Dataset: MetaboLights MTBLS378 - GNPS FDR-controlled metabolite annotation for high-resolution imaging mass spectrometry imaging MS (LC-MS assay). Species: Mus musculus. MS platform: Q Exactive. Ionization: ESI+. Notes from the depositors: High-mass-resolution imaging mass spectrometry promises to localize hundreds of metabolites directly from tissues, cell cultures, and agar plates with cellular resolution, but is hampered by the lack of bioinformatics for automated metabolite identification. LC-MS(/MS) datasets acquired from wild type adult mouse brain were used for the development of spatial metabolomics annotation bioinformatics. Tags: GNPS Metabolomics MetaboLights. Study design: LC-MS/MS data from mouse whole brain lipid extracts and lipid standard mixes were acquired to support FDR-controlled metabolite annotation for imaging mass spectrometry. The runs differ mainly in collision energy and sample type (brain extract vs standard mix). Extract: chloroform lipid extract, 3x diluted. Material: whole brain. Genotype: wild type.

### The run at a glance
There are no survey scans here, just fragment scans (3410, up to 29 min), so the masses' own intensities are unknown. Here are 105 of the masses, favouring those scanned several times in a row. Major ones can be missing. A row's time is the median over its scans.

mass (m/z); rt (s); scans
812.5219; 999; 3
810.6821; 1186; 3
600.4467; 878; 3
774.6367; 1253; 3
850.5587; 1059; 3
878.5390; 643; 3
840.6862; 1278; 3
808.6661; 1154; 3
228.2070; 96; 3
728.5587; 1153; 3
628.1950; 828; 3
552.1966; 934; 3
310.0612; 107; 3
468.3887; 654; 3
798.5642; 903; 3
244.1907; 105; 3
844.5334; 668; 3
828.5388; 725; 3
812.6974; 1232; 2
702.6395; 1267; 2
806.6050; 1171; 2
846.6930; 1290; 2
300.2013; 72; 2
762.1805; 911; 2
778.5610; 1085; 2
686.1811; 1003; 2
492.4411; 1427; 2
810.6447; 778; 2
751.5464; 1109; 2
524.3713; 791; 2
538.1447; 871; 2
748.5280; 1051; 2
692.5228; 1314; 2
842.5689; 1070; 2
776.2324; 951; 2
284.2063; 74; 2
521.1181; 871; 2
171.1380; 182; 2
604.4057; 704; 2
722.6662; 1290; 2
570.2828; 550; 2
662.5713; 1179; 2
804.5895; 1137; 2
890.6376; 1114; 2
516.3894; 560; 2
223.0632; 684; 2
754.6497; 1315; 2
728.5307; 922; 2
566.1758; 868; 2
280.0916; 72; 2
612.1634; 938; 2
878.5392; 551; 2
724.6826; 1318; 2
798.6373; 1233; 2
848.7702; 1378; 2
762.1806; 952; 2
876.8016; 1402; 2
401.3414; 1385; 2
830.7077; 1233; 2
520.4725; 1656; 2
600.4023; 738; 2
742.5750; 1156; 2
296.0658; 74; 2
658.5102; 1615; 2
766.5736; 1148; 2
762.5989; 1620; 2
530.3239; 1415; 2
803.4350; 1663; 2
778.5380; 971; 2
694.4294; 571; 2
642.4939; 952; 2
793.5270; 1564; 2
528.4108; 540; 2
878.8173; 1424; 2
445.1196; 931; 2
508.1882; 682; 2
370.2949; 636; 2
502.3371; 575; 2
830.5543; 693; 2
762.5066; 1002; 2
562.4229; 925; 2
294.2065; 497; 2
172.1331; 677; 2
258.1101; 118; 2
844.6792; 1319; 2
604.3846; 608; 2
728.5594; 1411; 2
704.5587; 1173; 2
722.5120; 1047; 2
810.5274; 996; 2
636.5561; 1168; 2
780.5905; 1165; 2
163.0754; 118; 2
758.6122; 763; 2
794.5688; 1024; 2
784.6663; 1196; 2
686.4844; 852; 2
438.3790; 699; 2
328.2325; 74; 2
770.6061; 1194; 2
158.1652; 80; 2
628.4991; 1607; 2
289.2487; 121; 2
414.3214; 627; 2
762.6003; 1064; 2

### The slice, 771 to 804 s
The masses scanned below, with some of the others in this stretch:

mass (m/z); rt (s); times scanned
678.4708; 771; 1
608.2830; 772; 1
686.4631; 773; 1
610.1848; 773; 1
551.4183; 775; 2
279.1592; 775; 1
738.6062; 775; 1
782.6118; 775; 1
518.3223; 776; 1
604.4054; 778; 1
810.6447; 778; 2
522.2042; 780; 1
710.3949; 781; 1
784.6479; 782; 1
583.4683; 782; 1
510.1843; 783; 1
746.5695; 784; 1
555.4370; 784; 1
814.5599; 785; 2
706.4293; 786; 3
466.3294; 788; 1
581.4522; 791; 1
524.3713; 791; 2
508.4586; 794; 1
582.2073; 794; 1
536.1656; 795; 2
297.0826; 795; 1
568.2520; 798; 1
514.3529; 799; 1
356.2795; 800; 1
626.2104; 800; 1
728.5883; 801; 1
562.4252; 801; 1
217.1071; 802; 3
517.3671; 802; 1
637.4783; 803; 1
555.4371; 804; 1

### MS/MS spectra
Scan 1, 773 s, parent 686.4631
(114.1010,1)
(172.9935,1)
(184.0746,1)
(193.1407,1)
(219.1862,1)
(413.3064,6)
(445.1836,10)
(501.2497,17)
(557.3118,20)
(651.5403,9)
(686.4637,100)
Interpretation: Likely formula C40H60O8 ([M+NH4]+, ion C40H64NO8+). This scan alone may not settle the call.
Assigned peaks: 686.4637 = precursor | 557.3118 = C32H45O8+ | 501.2497 = C28H37O8+ | 445.1836 = C24H29O8+ | 413.3064 = C27H41O3+
Candidates for C40H60O8 [M+NH4]+, with the chance of each: CC(C)(C)c1cc(CCC(=O)OCC2(COC(=O)CCc3cc(C(C)(C)C)c(O)c(C(C)(C)C)c3)COCOC2)cc(C(C)(C)C)c1O (in silico) 0.12 | none of these 0.88

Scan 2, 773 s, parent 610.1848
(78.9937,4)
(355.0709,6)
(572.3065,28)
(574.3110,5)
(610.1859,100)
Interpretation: Likely siloxane background ion. This scan alone may not settle the call.

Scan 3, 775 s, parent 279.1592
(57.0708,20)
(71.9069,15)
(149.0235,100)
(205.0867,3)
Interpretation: Likely formula C16H22O4 ([M+H]+, ion C16H23O4+). Class: Benzene and substituted derivatives.
Assigned peaks: 149.0235 = C8H5O3+ | 57.0708 = C4H9+

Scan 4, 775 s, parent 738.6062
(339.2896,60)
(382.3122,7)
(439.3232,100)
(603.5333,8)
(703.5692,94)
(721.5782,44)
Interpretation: Mass differences fit NH3 to 721.5782, H2O + NH3 to 703.5692. No formula scored well. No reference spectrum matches.

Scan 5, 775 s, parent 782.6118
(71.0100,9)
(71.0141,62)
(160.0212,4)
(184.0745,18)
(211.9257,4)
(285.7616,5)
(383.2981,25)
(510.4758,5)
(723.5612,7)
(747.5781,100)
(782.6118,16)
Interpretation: Mass differences fit H2O + NH3 to 747.5781. Small ions: 71.0141 C3H3O2+. No formula scored well. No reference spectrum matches.

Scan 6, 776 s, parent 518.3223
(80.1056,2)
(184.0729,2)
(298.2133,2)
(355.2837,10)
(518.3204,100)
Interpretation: A weak lead: LPC 16:0, C24H50NO7P, [M+Na]+. This scan alone may not settle the call.
Assigned peaks: 518.3204 = precursor | 298.2133 = C13H33NO4P+

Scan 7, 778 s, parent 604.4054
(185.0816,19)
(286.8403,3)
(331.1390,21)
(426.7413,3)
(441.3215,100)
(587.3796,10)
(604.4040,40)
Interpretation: Tentative composition C31H58NO10+.
Assigned peaks: 604.4040 = precursor | 587.3796 = C31H55O10+ loss of NH3 | 441.3215 = C25H45O6+ | 331.1390 = C15H23O8+ | 185.0816 = C9H13O4+

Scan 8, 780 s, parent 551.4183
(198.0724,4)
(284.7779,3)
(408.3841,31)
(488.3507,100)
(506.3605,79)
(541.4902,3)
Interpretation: Likely formula C28H56NO6P ([M+NH4]+, ion C28H60N2O6P+). This scan alone may not settle the call.
Assigned peaks: 506.3605 = C26H53NO6P+ loss of C2H7N | 488.3507 = C26H51NO5P+ | 408.3841 = C26H50NO2+
Candidates for C28H56NO6P [M+NH4]+, with the chance of each: CCCCCCCCCCCCCC=CC(O)C(COP(=O)(O)OCC)NC(=O)CCCCCCC (in silico) 0.07 | none of these 0.93

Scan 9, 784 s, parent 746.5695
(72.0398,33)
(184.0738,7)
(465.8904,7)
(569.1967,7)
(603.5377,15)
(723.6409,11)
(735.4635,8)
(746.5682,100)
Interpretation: Tentative composition C41H81NO8P+.

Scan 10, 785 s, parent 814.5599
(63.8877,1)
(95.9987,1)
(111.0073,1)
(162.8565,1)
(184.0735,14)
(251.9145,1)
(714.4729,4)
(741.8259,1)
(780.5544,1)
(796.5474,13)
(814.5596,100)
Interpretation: Tentative composition C44H81NO10P+. Class: Glycerophospholipids.
Assigned peaks: 814.5596 = precursor | 796.5474 = C44H79NO9P+ loss of H2O | 714.4729 = C38H69NO9P+ | 184.0735 = C5H15NO4P+ | 111.0073 = C5H3O3+

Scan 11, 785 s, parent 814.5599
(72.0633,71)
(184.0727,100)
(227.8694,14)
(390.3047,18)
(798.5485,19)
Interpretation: The ion is C44H81NO10P+. Class: Glycerophospholipids.
Assigned peaks: 184.0727 = C5H15NO4P+
Candidates, with the chance of each: p-isopgf2-pc, CCCCCCCCCCCCCCCC(=O)OCC(COP(=O)([O-])OCC[N+](C)(C)C)OC(=O)CCCC=CCC1C(O)CC(O)C1C=CC(O)CCCCC as [M+H-H2O]+ 0.10 | CCCCCCCCCCCCCCC=COCC(COP(=O)([O-])OCC[N+](C)(C)C)OC(=O)CCCC=CCC1C(O)CC(=O)C1C=CC(O)CCCCC as [M+H]+ 0.04 | CCCCCCCCCCCCCCC=COCC(COP(=O)([O-])OCC[N+](C)(C)C)OC(=O)CCCC=CCC1C(=O)CC(O)C1C=CC(O)CCCCC as [M+H]+ 0.04 | CCCCCCCCCCCCCCC=COC(COC(=O)CCCC=CCC1C(O)CC(=O)C1C=CC(O)CCCCC)COP(=O)([O-])OCC[N+](C)(C)C as [M+H]+ 0.04 | none of these 0.78

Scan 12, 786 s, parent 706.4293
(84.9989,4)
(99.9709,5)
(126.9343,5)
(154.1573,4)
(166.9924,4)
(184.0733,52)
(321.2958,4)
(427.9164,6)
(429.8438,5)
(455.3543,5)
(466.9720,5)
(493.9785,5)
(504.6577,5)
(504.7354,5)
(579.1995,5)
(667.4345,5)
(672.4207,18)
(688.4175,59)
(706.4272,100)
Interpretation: Tentative composition C35H65NO11P+.
Assigned peaks: 706.4272 = precursor | 688.4175 = C35H63NO10P+ loss of H2O | 184.0733 = C5H15NO4P+

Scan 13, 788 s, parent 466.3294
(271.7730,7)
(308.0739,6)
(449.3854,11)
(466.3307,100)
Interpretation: The ion is C23H49NO6P+. This scan alone may not settle the call.

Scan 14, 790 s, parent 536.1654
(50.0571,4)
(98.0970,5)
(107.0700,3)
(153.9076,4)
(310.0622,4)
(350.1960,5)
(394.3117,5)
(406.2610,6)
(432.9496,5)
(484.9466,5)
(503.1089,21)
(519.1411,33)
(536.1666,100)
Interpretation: Likely siloxane background ion. This scan alone may not settle the call.

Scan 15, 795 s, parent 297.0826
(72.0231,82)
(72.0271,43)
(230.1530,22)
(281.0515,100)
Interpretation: [M+Na]+ of C12H13F3N2O2: Fluzinamide, CNC(=O)N1CC(Oc2cccc(C(F)(F)F)c2)C1.
Assigned peaks: 281.0515 = C11H9F3N2NaO2+ loss of CH4
Candidates for C12H13F3N2O2 [M+Na]+, with the chance of each: Fluzinamide, CNC(=O)N1CC(Oc2cccc(C(F)(F)F)c2)C1 0.96 | none of these 0.04

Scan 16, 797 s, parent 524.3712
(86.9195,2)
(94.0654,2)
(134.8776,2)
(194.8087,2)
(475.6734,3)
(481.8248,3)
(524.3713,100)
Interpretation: The ion is C26H55NO7P+. This scan alone may not settle the call.

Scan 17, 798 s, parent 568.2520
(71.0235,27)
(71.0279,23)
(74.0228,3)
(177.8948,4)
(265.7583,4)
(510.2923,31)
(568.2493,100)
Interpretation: Small ions: 74.0228 C2H4NO2+, 71.0235 C2H3N2O+. No formula scored well. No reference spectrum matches.

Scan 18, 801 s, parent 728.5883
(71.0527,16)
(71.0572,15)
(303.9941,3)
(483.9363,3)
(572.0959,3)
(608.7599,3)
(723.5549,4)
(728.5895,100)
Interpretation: Tentative composition C38H82NO11+. This scan alone may not settle the call.

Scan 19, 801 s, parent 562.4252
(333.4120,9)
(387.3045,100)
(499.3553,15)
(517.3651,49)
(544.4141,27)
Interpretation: Tentative composition C28H61NNaO8+. This ion alone may not settle the call.

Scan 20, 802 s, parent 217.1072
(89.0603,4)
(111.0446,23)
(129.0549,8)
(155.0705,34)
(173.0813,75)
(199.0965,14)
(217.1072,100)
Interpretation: Tentatively Lactone G (AA-DEG), O=C1CCCCC(=O)OCCOCCO1 (C10H16O5, [M+H]+). This scan alone may not settle the call.
Assigned peaks: 217.1072 = precursor | 199.0965 = C10H15O4+ loss of H2O | 173.0813 = C8H13O4+ loss of C2H4O | 155.0705 = C8H11O3+ loss of C2H6O2 | 129.0549 = C6H9O3+ loss of C4H8O2 | 111.0446 = C6H7O2+ | 89.0603 = C4H9O2+
Candidates for C10H16O5 [M+H]+, with the chance of each: Lactone G (AA-DEG), O=C1CCCCC(=O)OCCOCCO1 0.58 | none of these 0.42

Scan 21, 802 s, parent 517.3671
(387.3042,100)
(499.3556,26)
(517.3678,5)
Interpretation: Likely formula C27H52N2O5S ([M+H]+, ion C27H53N2O5S+). Class: Fatty Acyls. This scan alone may not settle the call.
Assigned peaks: 517.3678 = precursor | 499.3556 = C27H51N2O4S+ loss of H2O
Candidates for C27H52N2O5S [M+H]+, with the chance of each: CCCCCCCCCCCCCCCC(=O)SCCNC(=O)CCNC(=O)C(O)C(C)(C)CO (in silico) 0.14 | none of these 0.86

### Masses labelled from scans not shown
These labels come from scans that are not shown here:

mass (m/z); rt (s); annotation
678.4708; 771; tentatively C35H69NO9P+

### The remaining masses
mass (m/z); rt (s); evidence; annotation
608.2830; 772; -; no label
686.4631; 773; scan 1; probably C40H60O8 [M+NH4]+
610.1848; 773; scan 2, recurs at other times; probably a siloxane background ion (perhaps background, or a peak's tail)
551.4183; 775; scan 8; probably C28H56NO6P [M+NH4]+
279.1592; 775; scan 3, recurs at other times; probably C16H22O4 [M+H]+ (perhaps background, or a peak's tail)
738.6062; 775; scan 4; no label
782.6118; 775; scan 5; no label
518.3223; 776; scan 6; tentatively LPC 16:0, C24H50NO7P [M+Na]+
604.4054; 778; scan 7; tentatively C31H58NO10+
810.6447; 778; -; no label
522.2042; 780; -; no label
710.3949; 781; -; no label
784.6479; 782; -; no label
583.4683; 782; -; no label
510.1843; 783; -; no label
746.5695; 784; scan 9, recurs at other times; tentatively C41H81NO8P+ (perhaps background, or a peak's tail)
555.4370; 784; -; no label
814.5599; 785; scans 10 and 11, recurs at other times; tentatively C44H81NO10P+ (perhaps background, or a peak's tail)
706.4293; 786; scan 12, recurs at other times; tentatively C35H65NO11P+ (perhaps background, or a peak's tail)
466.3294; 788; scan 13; probably C23H49NO6P+
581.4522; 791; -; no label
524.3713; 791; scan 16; probably C26H55NO7P+
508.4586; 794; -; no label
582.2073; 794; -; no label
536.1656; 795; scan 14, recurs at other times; probably a siloxane background ion (perhaps background, or a peak's tail)
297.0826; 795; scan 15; Fluzinamide, C12H13F3N2O2 [M+Na]+
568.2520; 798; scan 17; no label
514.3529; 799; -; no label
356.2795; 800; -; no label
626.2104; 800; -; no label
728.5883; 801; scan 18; tentatively C38H82NO11+
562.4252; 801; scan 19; tentatively C28H61NNaO8+
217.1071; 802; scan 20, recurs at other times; tentatively Lactone G (AA-DEG), C10H16O5 [M+H]+, usually a lab contaminant (perhaps background, or a peak's tail)
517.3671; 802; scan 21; probably C27H52N2O5S [M+H]+
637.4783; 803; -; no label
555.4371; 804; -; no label